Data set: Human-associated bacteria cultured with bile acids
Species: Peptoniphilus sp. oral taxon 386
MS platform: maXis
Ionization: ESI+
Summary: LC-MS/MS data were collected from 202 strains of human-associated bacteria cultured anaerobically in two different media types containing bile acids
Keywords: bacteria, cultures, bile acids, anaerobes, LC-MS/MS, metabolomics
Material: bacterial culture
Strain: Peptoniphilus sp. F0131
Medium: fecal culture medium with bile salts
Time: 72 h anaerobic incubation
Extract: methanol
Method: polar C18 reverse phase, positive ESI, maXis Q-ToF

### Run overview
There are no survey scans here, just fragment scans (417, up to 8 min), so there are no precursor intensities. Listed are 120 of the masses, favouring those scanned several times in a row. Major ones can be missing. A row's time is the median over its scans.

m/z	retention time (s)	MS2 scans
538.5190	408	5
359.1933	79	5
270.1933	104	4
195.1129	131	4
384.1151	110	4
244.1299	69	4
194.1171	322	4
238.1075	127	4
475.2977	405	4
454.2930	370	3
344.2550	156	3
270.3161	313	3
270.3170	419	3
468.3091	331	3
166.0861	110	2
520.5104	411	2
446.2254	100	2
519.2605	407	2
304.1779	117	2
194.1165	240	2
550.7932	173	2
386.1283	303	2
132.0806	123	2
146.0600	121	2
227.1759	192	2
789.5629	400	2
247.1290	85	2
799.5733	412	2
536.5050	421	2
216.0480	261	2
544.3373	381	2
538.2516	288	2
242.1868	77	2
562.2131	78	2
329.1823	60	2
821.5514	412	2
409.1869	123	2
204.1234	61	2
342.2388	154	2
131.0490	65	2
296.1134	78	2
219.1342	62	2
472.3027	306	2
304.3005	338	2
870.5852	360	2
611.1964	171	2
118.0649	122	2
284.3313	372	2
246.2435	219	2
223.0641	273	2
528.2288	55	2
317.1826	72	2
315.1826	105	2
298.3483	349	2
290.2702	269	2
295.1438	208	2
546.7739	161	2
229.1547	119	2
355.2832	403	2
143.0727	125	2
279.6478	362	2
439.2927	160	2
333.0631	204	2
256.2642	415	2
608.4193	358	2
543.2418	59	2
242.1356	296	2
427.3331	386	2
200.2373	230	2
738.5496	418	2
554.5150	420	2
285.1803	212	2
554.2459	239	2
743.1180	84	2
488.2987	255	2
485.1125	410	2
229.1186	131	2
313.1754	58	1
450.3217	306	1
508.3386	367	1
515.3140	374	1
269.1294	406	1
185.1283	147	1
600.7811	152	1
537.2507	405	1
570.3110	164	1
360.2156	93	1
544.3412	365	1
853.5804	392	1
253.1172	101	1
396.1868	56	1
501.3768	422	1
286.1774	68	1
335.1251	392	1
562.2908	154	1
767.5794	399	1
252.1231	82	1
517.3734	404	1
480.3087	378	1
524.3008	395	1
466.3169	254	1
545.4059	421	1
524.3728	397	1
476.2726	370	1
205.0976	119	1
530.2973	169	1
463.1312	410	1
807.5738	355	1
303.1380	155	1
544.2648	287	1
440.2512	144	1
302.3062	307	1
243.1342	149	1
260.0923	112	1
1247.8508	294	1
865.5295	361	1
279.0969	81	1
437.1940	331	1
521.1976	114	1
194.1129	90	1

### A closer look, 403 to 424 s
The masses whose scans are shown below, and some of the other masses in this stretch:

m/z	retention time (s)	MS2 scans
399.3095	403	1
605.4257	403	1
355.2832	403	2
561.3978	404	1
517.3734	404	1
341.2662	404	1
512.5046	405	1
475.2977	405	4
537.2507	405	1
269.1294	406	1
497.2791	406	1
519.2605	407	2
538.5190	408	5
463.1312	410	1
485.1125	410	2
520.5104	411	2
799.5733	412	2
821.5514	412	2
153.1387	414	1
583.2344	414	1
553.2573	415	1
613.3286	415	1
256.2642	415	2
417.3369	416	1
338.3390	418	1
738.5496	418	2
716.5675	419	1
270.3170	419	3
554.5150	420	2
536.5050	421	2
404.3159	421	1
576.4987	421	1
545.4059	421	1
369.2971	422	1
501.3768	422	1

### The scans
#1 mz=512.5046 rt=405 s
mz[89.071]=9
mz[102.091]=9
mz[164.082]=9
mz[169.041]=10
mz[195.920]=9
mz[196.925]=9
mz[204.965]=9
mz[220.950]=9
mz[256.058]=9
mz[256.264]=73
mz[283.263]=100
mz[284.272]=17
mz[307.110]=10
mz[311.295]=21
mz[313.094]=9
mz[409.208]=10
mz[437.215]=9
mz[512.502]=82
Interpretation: Tentative composition C32H66NO3+. (p = 0.76).
Annotated peaks:
  m/z 512.502 C32H66NO3+ (precursor)
  m/z 311.295 C20H39O2+
  m/z 283.263 C18H35O2+
  m/z 256.264 C16H34NO+
  m/z 102.091 C5H12NO+

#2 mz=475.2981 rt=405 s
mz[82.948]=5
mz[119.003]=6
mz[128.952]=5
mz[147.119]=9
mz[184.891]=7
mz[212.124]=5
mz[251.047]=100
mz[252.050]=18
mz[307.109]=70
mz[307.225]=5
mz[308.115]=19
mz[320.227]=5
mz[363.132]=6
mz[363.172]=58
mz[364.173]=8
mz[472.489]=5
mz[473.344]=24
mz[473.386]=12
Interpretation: [M+H]+ of C28H43O4P; best candidate, uncertain: bis(2,4-ditert-butylphenyl) hydrogen phosphate, CC(C)(C)c1ccc(OP(=O)(O)Oc2ccc(C(C)(C)C)cc2C(C)(C)C)c(C(C)(C)C)c1. (p = 0.53).
Possible structures for C28H43O4P [M+H]+ (probability):
  bis(2,4-ditert-butylphenyl) hydrogen phosphate, CC(C)(C)c1ccc(OP(=O)(O)Oc2ccc(C(C)(C)C)cc2C(C)(C)C)c(C(C)(C)C)c1 (53%)
  other (47%)
Annotated peaks:
  m/z 363.172 C20H28O4P+
  m/z 307.109 C16H20O4P+
  m/z 251.047 C12H12O4P+

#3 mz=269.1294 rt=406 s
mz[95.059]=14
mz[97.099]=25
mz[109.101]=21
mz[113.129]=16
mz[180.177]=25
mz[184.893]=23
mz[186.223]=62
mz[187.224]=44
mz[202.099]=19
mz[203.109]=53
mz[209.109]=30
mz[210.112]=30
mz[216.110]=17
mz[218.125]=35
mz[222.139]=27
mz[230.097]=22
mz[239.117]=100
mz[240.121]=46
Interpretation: Tentative composition C16H17N2O2+. Some main peaks are unassigned, so the spectrum may be mixed.

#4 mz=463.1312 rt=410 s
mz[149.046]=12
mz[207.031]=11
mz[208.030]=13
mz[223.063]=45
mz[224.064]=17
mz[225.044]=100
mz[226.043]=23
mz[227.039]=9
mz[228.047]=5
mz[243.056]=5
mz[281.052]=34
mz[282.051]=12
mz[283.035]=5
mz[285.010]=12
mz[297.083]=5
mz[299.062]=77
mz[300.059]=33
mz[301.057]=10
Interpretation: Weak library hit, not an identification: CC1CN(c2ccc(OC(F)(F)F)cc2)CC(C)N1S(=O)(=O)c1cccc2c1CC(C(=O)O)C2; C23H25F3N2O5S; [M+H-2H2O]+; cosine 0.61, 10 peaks.

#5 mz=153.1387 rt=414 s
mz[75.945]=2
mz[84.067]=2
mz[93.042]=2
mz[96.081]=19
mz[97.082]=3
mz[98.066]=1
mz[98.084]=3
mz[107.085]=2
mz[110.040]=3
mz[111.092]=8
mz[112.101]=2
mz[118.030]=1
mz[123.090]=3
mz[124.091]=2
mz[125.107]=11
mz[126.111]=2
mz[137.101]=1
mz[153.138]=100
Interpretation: The ion is C9H17N2+. (p = 0.98). Likely class: Azepanes. A better scan would help confirm this.
Annotated peaks:
  m/z 153.138 C9H17N2+ (precursor)
  m/z 125.107 C7H13N2+ loss of C2H4
  m/z 111.092 C6H11N2+ loss of C3H6
  m/z 107.085 C8H11+ loss of CH6N2
  m/z 96.081 C6H10N+ loss of C3H7N

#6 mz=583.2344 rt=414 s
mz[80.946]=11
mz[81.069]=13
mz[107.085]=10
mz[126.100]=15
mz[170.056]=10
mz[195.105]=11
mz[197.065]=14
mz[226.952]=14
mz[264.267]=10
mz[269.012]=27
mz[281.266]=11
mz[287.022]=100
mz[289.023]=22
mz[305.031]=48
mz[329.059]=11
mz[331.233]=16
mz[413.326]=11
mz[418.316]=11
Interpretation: By mass alone: 107.085 C8H11+, 81.069 C6H9+.

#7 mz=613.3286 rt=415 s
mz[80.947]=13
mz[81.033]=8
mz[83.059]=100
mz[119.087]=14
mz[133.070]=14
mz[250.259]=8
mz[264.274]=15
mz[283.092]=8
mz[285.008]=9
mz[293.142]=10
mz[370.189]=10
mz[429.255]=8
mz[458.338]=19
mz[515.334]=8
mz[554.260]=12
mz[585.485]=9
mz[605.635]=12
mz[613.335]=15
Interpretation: Tentative composition C34H37N12+. A better scan would help confirm this.

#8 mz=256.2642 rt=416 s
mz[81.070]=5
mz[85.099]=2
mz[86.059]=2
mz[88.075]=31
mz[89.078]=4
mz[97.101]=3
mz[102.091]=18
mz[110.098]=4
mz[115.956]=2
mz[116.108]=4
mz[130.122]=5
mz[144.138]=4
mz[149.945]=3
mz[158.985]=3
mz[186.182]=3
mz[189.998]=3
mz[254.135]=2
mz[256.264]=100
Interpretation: C16H34NO+; most likely C16H33NO as [M+H]+. No structure assigned. (p = 0.80). Likely class: Fatty Acyls.
Annotated peaks:
  m/z 144.138 C8H18NO+
  m/z 130.122 C7H16NO+
  m/z 102.091 C5H12NO+
  m/z 97.101 C7H13+
  m/z 88.075 C4H10NO+
  m/z 86.059 C4H8NO+
  m/z 81.070 C6H9+

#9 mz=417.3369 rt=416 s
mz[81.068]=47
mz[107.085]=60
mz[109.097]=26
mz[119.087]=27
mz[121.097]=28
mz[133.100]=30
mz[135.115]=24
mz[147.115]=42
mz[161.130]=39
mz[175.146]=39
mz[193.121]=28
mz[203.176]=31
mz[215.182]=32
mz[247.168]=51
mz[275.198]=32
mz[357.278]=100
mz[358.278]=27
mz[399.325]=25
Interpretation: The ion is C27H45O3+. Some main peaks are unassigned, so the spectrum may be mixed.

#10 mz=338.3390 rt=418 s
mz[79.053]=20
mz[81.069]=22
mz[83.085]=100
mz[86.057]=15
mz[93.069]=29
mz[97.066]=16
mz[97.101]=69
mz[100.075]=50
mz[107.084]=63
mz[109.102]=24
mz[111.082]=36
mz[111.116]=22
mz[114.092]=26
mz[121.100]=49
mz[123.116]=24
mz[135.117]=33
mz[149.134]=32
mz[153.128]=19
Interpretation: C22H44NO+; most likely C22H43NO as [M+H]+. No structure assigned. (p = 0.90). Likely class: Fatty Acyls.
Annotated peaks:
  m/z 135.117 C10H15+
  m/z 123.116 C9H15+
  m/z 121.100 C9H13+
  m/z 114.092 C6H12NO+
  m/z 111.116 C8H15+
  m/z 100.075 C5H10NO+
  m/z 97.101 C7H13+
  m/z 93.069 C7H9+
  m/z 83.085 C6H11+
  m/z 81.069 C6H9+
  m/z 79.053 C6H7+

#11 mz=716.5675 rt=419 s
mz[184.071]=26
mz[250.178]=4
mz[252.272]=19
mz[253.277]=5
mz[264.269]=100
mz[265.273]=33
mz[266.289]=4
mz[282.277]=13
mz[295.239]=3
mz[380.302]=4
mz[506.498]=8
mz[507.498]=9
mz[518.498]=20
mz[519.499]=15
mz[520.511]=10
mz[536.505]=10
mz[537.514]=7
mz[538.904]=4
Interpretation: Tentatively the lipid HexCer 34:1;O3 (C40H77NO9, [M+H]+). A better scan would help confirm this. (p = 0.69).
Annotated peaks:
  m/z 536.505 C34H66NO3+
  m/z 282.277 C18H36NO+
  m/z 264.269 C18H34N+

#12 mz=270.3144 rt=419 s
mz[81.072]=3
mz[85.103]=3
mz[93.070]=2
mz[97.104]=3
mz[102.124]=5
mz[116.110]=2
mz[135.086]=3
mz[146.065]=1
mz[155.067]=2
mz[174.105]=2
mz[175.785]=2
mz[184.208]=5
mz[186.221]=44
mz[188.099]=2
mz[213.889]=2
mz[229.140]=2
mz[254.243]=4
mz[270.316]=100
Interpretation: The ion is C18H40N+. (p = 0.98). Likely class: Organonitrogen compounds. A better scan would help confirm this.
Annotated peaks:
  m/z 270.316 C18H40N+ (precursor)
  m/z 186.221 C12H28N+ loss of C6H12

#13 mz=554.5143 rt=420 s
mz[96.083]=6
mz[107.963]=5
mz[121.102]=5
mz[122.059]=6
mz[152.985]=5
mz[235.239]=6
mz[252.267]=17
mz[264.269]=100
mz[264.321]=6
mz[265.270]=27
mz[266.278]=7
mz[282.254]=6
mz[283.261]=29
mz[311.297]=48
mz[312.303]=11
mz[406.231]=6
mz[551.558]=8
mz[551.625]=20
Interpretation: Likely the lipid Cer 34:1;O3 (C34H67NO4, [M+H]+). (p = 0.76).
Annotated peaks:
  m/z 283.261 C18H35O2+
  m/z 264.269 C18H34N+
  m/z 252.267 C17H34N+

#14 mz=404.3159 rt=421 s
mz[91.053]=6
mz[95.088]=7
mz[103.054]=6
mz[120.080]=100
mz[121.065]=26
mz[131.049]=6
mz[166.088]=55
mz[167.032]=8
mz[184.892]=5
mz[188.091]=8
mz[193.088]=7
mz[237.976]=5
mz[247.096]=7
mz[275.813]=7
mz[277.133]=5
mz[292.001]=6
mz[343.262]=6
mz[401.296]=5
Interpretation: [M+H]+ of C25H41NO3; a weak lead is Phe-C16:0, CCCCCCCCCCCCCCCC(=O)NC(Cc1ccccc1)C(=O)O or something close to it. A better scan would help confirm this. (p = 0.69).
Possible structures for C25H41NO3 [M+H]+ (probability):
  Phe-C16:0, CCCCCCCCCCCCCCCC(=O)NC(Cc1ccccc1)C(=O)O (40%)
  other (60%)
Annotated peaks:
  m/z 343.262 C23H35O2+ loss of C2H7NO
  m/z 131.049 C9H7O+
  m/z 121.065 C8H9O+
  m/z 120.080 C8H10N+
  m/z 103.054 C8H7+

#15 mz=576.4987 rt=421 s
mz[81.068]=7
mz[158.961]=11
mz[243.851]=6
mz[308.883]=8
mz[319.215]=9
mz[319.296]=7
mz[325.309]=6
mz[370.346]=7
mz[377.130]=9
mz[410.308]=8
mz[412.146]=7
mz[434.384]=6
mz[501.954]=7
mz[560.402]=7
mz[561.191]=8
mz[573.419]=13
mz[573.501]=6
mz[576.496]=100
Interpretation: Appears at about the same time as scan 13, and the two masses fit one molecule, C34H67NO4, as [M+H]+ there and [M+Na]+ here. That would make the ion C34H67NNaO4+.

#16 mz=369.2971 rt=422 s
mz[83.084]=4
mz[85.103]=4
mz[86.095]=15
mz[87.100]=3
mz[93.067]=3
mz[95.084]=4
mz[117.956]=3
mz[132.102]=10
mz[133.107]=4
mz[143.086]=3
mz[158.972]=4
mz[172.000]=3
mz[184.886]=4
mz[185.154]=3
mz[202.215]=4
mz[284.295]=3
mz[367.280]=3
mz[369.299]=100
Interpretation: By mass alone: 143.086 C11H11+, 95.084 C7H11+.

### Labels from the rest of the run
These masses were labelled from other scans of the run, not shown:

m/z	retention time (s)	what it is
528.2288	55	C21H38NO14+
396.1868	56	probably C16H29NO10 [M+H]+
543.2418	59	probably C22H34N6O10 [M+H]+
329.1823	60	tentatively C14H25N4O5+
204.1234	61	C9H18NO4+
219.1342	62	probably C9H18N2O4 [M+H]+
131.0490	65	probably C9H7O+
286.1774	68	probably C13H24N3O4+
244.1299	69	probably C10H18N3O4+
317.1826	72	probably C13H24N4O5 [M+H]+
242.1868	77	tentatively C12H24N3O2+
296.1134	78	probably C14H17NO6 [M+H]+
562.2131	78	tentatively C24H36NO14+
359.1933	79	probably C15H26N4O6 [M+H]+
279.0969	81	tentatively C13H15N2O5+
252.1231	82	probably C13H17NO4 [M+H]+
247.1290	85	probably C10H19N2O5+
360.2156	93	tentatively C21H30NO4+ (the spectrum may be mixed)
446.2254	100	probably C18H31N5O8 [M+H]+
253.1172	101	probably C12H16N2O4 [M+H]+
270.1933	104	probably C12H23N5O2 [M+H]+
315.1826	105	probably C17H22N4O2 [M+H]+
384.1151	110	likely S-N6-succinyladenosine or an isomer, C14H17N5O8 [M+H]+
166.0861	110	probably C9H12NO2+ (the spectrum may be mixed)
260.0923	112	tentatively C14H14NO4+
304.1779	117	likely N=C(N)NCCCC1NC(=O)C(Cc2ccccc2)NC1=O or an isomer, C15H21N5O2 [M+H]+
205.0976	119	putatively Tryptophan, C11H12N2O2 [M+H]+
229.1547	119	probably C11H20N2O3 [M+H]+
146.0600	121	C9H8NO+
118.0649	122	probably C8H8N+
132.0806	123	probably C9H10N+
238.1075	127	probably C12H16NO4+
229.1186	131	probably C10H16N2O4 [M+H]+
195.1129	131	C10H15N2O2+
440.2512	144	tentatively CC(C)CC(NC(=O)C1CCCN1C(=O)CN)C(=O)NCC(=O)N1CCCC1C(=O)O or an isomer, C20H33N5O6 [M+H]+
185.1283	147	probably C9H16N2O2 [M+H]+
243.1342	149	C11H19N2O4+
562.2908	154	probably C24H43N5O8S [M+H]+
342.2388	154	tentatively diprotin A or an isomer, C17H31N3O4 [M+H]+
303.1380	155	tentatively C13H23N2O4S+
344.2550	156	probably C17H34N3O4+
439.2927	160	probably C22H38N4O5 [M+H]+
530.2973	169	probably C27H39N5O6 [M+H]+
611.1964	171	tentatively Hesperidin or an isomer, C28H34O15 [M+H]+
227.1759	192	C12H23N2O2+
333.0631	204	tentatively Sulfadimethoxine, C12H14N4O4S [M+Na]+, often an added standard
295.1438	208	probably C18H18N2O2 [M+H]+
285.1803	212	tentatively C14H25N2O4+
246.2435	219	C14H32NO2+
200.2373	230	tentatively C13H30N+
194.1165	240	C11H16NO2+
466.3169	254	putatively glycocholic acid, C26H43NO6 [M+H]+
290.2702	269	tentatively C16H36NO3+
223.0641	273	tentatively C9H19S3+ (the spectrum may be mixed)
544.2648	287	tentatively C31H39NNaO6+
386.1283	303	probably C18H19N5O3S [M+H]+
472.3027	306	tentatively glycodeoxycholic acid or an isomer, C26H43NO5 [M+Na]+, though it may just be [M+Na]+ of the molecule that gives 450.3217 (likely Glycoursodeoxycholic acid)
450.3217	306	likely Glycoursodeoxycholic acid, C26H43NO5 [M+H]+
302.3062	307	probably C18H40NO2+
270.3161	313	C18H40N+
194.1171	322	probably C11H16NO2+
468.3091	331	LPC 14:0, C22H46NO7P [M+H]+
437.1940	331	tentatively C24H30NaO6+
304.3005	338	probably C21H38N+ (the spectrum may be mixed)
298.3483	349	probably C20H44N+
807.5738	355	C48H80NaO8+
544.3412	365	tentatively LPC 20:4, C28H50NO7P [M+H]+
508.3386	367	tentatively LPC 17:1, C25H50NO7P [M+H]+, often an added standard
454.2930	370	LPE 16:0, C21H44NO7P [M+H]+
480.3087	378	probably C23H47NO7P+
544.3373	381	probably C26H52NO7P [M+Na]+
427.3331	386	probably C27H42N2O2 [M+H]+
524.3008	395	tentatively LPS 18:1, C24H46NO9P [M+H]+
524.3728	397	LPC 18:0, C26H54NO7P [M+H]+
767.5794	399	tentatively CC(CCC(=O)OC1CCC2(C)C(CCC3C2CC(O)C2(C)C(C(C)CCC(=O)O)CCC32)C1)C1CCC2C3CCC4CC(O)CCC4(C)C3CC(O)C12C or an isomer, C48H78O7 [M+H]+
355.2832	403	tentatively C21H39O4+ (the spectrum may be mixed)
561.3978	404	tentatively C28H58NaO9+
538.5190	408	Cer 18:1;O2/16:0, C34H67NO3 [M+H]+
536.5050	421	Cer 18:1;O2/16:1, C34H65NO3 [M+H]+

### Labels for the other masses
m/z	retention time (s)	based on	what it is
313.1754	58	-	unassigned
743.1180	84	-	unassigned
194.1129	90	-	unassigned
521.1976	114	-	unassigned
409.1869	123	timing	probably [2M+H]+ of the molecule that gives 205.0976 (putatively Tryptophan)
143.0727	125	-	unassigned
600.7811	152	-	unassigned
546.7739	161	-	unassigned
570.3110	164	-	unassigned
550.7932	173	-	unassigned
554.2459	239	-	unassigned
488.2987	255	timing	probably [M+Na]+ of the molecule that gives 466.3169 (putatively glycocholic acid)
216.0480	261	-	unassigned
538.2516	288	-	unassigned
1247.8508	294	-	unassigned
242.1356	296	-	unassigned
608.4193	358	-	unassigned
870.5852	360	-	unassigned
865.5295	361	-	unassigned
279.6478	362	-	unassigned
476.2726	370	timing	probably [M+Na]+ of the molecule that gives 454.2930 (LPE 16:0)
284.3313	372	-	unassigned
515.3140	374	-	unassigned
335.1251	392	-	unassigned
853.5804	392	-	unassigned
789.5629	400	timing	probably [M+Na]+ of the molecule that gives 767.5794 (C48H78O7)
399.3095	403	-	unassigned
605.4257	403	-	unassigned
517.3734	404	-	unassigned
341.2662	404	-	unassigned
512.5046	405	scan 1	tentatively C32H66NO3+
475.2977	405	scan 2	tentatively bis(2,4-ditert-butylphenyl) hydrogen phosphate, C28H43O4P [M+H]+, usually a lab contaminant
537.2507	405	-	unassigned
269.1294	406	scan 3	tentatively C16H17N2O2+ (the spectrum may be mixed)
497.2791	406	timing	probably [M+Na]+ of the molecule that gives 475.2977 (C28H43O4P), usually a lab contaminant
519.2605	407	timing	probably [M+2Na-H]+ of the molecule that gives 475.2977 (C28H43O4P), usually a lab contaminant
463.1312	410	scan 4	unassigned
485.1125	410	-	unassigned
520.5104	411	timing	probably [M+H-H2O]+ of the molecule that gives 538.5190 (Cer 18:1;O2/16:0)
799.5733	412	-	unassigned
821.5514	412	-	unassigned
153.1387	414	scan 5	probably C9H17N2+
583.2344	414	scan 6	unassigned
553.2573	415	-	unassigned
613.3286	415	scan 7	tentatively C34H37N12+
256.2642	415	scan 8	probably C16H33NO [M+H]+
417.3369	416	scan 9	probably C27H45O3+ (the spectrum may be mixed)
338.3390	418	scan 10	probably C22H43NO [M+H]+
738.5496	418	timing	probably [M+Na]+ of the molecule that gives 716.5675 (tentatively HexCer 34:1;O3)
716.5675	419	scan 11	tentatively HexCer 34:1;O3, C40H77NO9 [M+H]+
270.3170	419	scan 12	probably C18H40N+
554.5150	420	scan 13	likely Cer 34:1;O3, C34H67NO4 [M+H]+
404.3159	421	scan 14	tentatively Phe-C16:0 or an isomer, C25H41NO3 [M+H]+
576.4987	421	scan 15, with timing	probably [M+Na]+ of the molecule that gives 554.5150 (likely Cer 34:1;O3)
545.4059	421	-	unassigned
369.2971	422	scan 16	unassigned
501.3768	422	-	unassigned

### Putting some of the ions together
- At 119 s, 2 masses probably come from one molecule, putatively Tryptophan (C11H12N2O2): 205.0976 [M+H]+ and 409.1869 [2M+H]+.
- At 254 s, 2 masses probably come from one molecule, putatively glycocholic acid (C26H43NO6): 466.3169 [M+H]+ and 488.2987 [M+Na]+.
- At 370 s, 2 masses probably come from one molecule, LPE 16:0 (C21H44NO7P): 454.2930 [M+H]+ and 476.2726 [M+Na]+.
- At 399 s, 2 masses probably come from one molecule, tentatively CC(CCC(=O)OC1CCC2(C)C(CCC3C2CC(O)C2(C)C(C(C)CCC(=O)O)CCC32)C1)C1CCC2C3CCC4CC(O)CCC4(C)C3CC(O)C12C or an isomer (C48H78O7): 767.5794 [M+H]+ and 789.5629 [M+Na]+.
- At 405 s, 3 masses probably come from one molecule, tentatively bis(2,4-ditert-butylphenyl) hydrogen phosphate (C28H43O4P), usually a lab contaminant: 475.2977 [M+H]+, 497.2791 [M+Na]+ and 519.2605 [M+2Na-H]+.
- At 408 s, 2 masses probably come from one molecule, Cer 18:1;O2/16:0 (C34H67NO3): 538.5190 [M+H]+ and 520.5104 [M+H-H2O]+.
- At 419 s, 2 masses probably come from one molecule, tentatively HexCer 34:1;O3 (C40H77NO9): 716.5675 [M+H]+ and 738.5496 [M+Na]+.
- At 420 s, 2 masses probably come from one molecule, likely Cer 34:1;O3 (C34H67NO4): 554.5150 [M+H]+ and 576.4987 [M+Na]+.